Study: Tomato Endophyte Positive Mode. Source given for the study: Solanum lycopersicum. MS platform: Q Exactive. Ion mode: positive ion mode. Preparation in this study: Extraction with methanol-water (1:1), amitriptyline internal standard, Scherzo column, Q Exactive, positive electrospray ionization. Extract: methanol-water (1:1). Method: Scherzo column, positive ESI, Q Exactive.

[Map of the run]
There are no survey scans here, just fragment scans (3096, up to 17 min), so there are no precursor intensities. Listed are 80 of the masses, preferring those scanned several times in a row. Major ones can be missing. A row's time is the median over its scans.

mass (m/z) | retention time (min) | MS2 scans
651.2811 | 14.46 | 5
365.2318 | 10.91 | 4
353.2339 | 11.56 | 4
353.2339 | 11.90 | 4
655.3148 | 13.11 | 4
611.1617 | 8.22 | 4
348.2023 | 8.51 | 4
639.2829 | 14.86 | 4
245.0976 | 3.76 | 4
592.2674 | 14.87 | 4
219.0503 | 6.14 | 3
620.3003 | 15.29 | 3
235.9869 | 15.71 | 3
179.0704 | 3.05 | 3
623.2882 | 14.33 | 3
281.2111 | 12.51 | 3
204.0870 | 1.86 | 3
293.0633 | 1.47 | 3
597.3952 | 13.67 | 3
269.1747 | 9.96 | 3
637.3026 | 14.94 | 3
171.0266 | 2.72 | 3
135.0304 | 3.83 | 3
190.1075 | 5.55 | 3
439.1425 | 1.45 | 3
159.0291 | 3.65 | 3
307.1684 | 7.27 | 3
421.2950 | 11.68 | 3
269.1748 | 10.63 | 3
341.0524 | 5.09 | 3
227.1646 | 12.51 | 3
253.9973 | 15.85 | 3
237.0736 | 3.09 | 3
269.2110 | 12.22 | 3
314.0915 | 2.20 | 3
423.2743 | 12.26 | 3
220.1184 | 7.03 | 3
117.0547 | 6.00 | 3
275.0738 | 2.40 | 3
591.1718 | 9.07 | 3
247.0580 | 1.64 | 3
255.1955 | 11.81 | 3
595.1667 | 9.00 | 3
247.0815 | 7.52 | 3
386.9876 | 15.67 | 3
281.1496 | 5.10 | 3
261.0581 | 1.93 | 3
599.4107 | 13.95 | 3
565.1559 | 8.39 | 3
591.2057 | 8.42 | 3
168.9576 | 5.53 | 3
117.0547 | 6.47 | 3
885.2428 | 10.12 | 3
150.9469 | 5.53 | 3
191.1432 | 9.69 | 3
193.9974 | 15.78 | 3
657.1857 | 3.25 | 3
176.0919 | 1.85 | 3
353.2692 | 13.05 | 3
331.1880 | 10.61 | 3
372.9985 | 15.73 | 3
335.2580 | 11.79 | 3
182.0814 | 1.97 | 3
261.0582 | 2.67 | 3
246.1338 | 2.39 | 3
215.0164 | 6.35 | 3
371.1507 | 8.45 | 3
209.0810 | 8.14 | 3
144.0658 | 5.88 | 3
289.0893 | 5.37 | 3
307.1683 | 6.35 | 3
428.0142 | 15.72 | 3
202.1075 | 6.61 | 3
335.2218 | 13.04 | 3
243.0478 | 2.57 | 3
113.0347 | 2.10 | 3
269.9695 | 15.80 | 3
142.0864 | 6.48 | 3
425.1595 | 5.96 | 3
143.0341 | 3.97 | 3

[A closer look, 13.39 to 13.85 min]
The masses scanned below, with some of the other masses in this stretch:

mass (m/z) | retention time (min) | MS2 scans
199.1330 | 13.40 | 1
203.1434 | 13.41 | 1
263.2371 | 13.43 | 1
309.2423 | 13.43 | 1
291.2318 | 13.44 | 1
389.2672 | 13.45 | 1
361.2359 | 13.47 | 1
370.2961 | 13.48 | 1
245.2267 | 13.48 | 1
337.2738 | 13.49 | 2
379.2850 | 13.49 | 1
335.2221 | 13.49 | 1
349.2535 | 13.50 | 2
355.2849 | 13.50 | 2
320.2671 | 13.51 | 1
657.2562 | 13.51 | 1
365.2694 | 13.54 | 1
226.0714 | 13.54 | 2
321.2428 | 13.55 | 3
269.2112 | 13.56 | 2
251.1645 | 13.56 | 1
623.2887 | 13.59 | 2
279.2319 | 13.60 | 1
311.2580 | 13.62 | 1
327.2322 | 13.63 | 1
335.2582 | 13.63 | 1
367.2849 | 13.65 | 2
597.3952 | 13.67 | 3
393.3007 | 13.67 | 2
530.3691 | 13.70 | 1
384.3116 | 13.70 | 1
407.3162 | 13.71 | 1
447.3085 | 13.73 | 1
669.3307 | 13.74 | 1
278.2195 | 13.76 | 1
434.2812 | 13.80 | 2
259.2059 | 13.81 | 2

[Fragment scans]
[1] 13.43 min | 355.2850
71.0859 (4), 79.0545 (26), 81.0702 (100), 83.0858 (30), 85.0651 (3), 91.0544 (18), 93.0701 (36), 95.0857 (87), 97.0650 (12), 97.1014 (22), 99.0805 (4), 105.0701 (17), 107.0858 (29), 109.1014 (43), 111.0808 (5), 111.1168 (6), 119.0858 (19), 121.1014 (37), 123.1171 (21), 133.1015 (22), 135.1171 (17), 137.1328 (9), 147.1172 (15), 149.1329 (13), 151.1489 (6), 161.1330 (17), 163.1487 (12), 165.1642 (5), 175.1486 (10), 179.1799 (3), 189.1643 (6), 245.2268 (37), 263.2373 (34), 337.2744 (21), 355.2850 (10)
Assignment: Losses from the precursor: H2O to 337.2744. Ion C21H39O4+, likely [M+H]+ of C21H38O4; structure open.

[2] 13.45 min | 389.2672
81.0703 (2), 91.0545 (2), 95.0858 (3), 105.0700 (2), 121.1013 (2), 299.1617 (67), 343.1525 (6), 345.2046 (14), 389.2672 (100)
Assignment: Ion formula probably C22H38NaO4+. This scan alone may not settle the call.

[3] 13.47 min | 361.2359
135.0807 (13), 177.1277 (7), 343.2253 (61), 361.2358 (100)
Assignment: Assigned product ions: 343.2253 C20H32NaO3+, 177.1277 C12H17O+, 135.0807 C9H11O+. Ion C20H34NaO4+, likely [M+Na]+ of C20H34O4; structure open.

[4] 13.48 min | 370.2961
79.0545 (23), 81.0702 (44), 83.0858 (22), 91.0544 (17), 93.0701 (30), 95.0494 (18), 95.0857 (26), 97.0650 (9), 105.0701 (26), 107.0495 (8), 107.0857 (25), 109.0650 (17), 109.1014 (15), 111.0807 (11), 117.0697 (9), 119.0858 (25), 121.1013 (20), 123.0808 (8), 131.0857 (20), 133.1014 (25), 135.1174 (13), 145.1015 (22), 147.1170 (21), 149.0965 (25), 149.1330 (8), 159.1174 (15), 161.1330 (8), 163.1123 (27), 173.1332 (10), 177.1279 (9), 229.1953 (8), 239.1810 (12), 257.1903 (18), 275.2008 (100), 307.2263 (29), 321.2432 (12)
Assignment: Ion C21H40NO4+, likely [M+NH4]+ of C21H36O4; structure open.

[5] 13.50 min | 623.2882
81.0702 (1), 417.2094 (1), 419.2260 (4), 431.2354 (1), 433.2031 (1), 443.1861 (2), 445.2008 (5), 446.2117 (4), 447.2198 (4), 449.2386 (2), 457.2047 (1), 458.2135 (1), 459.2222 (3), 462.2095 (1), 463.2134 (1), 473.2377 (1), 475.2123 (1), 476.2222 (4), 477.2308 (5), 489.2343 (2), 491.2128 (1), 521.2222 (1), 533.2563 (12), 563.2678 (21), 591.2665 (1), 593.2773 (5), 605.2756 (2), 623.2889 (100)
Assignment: Losses from the precursor: CH2O to 593.2773, C2H4O2 to 563.2678, C6H10O4 to 477.2308. Ion C36H39N4O6+, likely [M+H]+ of C36H38N4O6; structure open.

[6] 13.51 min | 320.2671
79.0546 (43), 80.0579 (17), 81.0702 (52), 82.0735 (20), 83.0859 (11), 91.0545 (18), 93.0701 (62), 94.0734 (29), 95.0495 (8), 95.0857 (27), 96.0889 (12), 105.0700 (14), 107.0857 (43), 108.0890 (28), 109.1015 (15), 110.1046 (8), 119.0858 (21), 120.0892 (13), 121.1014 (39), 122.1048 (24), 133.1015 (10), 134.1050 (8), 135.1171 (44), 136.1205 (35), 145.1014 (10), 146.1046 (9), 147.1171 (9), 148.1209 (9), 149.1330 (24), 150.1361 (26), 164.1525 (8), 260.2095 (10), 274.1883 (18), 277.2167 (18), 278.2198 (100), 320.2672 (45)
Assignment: Losses from the precursor: C3H6 to 278.2198. The ion is C21H35O2+. The selected precursor is its M+1 isotope peak.

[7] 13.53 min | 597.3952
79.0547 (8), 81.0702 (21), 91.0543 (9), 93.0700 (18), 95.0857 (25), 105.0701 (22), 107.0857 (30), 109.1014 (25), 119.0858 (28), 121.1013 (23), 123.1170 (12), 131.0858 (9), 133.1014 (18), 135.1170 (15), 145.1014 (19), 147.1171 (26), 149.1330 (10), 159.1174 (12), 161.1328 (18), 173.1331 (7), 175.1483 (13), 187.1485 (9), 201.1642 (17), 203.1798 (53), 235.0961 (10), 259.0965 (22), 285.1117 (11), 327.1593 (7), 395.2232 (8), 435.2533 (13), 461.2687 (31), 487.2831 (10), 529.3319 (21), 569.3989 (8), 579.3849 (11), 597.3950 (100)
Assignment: Losses from the precursor: H2O to 579.3849, C5H8 to 529.3319. Ion formula probably C40H53O4+.

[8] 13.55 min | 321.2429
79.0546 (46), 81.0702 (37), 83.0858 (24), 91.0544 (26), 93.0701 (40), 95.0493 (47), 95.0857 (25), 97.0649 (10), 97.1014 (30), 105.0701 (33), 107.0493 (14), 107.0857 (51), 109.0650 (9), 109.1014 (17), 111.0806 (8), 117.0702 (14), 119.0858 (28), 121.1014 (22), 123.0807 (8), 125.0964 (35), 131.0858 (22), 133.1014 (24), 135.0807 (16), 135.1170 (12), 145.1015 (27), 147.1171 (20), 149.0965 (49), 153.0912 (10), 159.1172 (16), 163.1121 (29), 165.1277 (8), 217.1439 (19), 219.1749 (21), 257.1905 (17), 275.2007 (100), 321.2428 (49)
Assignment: Losses from the precursor: C2H6O to 275.2007. Assigned product ions: 275.2007 C18H27O2+, 149.0965 C10H13O+, 107.0857 C8H11+, 95.0493 C6H7O+, 93.0701 C7H9+, 79.0546 C6H7+. Tentatively the lipid FA 18:4;O ethyl ester (C20H32O3, [M+H]+).

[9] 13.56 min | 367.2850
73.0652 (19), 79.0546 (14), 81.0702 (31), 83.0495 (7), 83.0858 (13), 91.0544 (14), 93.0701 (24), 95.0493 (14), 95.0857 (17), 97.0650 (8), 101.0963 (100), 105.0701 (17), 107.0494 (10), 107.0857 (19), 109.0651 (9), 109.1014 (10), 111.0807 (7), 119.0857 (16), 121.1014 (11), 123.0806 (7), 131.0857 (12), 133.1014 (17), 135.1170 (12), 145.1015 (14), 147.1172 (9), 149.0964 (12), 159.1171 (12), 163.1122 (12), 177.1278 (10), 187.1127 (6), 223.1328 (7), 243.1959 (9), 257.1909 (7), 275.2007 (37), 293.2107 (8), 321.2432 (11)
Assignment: Losses from the precursor: C2H6O to 321.2432. Ion C22H39O4+, likely [M+H]+ of C22H38O4; structure open. This scan alone may not settle the call.

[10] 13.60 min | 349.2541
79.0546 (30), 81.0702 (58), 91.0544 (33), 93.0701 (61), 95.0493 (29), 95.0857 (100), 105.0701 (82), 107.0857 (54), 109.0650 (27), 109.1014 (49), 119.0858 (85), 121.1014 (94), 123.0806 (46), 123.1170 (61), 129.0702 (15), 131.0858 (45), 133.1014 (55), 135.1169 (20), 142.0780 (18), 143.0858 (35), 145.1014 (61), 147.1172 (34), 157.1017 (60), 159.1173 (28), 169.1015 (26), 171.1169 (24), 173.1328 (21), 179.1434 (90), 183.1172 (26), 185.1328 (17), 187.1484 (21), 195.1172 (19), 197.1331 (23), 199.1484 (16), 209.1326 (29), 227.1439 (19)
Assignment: Ion formula probably C25H33O+. This scan alone may not settle the call.

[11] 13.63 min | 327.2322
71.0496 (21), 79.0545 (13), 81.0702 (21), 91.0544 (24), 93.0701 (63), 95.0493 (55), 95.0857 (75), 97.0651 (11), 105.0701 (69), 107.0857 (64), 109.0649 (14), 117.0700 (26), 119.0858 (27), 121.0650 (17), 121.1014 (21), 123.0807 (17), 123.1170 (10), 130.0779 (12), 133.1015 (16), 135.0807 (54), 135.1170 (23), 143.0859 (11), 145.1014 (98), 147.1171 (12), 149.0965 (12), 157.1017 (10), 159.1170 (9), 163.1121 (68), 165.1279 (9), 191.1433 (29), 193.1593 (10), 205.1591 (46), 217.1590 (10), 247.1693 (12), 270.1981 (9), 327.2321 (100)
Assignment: Peaks explained: 163.1121 C11H15O+, 145.1014 C11H13+, 107.0857 C8H11+, 105.0701 C8H9+, 95.0857 C7H11+, 93.0701 C7H9+. Ion C22H31O2+, likely [M+H]+ of C22H30O2; structure open.

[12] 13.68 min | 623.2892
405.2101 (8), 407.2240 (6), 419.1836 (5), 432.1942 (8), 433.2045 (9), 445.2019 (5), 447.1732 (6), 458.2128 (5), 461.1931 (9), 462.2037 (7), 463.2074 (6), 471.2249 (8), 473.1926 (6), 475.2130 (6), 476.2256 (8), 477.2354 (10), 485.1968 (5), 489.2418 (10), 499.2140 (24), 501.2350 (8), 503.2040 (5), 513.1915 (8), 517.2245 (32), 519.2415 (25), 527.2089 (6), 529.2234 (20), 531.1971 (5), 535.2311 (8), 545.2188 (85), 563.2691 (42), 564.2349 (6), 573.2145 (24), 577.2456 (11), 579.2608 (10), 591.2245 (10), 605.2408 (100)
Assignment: Losses from the precursor: C2H4O2 to 563.2691. Ion C36H39N4O6+, likely [M+H]+ of C36H38N4O6; structure open. This scan alone may not settle the call.

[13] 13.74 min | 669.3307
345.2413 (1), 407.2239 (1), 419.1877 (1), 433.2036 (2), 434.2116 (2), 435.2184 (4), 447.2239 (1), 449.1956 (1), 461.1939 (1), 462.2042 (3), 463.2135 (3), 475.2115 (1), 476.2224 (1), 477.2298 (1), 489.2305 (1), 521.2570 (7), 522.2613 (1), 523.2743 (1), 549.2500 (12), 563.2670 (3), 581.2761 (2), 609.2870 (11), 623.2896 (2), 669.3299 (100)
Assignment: Best formula C36H41FN8O4 as [M+H]+; not identified further.

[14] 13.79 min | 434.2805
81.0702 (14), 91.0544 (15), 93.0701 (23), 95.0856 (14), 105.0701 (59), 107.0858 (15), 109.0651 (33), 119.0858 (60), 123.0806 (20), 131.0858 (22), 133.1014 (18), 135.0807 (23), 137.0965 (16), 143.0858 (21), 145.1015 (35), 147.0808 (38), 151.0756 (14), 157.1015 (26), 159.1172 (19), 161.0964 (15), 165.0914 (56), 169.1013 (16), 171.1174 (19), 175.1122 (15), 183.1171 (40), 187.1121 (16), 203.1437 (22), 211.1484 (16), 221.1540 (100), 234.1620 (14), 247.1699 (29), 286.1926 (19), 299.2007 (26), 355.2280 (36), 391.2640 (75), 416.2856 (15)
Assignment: Ranked ion formulas (unconfirmed): C27H36N3O2+, score 0.68. Top candidate: [M+H]+ of C27H35N3O2. Assuming C27H36N3O2+: assigned product ions: 221.1540 C14H21O2+, 183.1171 C14H15+, 165.0914 C10H13O2+, 147.0808 C10H11O+, 119.0858 C9H11+, 105.0701 C8H9+. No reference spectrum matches.

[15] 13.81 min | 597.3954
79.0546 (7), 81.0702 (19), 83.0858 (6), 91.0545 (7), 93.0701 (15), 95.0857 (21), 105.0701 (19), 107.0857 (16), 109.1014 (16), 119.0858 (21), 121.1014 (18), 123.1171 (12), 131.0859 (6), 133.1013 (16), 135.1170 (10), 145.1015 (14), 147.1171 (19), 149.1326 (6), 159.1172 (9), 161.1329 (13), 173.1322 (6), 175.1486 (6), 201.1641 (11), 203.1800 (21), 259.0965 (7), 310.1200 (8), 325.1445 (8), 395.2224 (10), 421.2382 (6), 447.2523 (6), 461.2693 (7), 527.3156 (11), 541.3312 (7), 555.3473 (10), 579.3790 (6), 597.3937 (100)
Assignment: Losses from the precursor: C3H6 to 555.3473. Ion formula probably C40H53O4+.

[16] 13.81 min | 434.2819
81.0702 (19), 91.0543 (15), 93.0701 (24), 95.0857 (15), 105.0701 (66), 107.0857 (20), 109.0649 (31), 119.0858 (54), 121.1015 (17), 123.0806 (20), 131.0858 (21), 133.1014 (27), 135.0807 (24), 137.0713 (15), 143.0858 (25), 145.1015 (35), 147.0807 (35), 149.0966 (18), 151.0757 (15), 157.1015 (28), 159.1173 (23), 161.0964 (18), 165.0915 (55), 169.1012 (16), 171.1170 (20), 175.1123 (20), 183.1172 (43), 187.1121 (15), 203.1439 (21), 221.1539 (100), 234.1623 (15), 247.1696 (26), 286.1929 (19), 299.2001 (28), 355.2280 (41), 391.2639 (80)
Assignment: Low-mass fragments fit 165.0915 C10H13O2+, 145.1015 C11H13+, 119.0858 C9H11+, 109.0649 C7H9O+, 105.0701 C8H9+. Ranked ion formulas (unconfirmed): C25H41NO3P+, score 0.19. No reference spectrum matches.

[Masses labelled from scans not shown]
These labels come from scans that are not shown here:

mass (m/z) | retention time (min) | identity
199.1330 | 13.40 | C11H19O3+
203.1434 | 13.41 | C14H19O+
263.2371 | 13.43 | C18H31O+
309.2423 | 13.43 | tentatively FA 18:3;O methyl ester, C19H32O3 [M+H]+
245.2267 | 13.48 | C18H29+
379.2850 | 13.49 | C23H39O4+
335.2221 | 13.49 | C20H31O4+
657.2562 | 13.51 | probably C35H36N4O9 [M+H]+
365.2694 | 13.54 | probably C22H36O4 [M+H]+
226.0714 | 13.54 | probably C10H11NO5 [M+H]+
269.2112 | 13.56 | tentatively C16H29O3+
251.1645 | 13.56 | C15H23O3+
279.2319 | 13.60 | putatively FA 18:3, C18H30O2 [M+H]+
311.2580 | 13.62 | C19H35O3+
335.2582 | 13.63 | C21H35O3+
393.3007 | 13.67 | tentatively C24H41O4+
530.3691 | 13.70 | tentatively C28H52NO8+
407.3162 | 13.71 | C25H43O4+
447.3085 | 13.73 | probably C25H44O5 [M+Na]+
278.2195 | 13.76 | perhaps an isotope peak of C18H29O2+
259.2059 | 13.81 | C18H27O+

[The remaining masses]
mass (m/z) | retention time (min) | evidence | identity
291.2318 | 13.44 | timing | probably [M+H-H2O]+ of the molecule that gives 309.2423 (tentatively FA 18:3;O methyl ester)
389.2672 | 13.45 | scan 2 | tentatively C22H38NaO4+
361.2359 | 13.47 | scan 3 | probably C20H34O4 [M+Na]+
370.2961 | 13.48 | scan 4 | probably C21H36O4 [M+NH4]+
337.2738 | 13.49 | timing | probably [M+H-H2O]+ of the molecule that gives 355.2849 (C21H38O4)
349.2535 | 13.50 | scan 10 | tentatively C25H33O+
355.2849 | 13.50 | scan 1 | probably C21H38O4 [M+H]+
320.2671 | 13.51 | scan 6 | perhaps an isotope peak of C21H35O2+
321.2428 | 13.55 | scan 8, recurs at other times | tentatively FA 18:4;O ethyl ester, C20H32O3 [M+H]+ (perhaps background, or a peak's tail)
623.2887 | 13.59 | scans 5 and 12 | probably C36H38N4O6 [M+H]+
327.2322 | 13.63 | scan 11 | probably C22H30O2 [M+H]+
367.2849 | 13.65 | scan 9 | probably C22H38O4 [M+H]+
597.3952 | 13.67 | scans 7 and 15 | tentatively C40H53O4+
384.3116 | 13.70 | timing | probably [M+NH4]+ of the molecule that gives 367.2849 (C22H38O4)
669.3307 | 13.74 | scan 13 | probably C36H41FN8O4 [M+H]+
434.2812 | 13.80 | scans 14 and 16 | unlabelled

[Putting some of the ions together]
- At 13.43 min, 2 masses probably come from one molecule, tentatively FA 18:3;O methyl ester (C19H32O3): 309.2423 [M+H]+ and 291.2318 [M+H-H2O]+.
- At 13.50 min, 2 masses probably come from one molecule, C21H38O4: 355.2849 [M+H]+ and 337.2738 [M+H-H2O]+.
- At 13.65 min, 2 masses probably come from one molecule, C22H38O4: 367.2849 [M+H]+ and 384.3116 [M+NH4]+.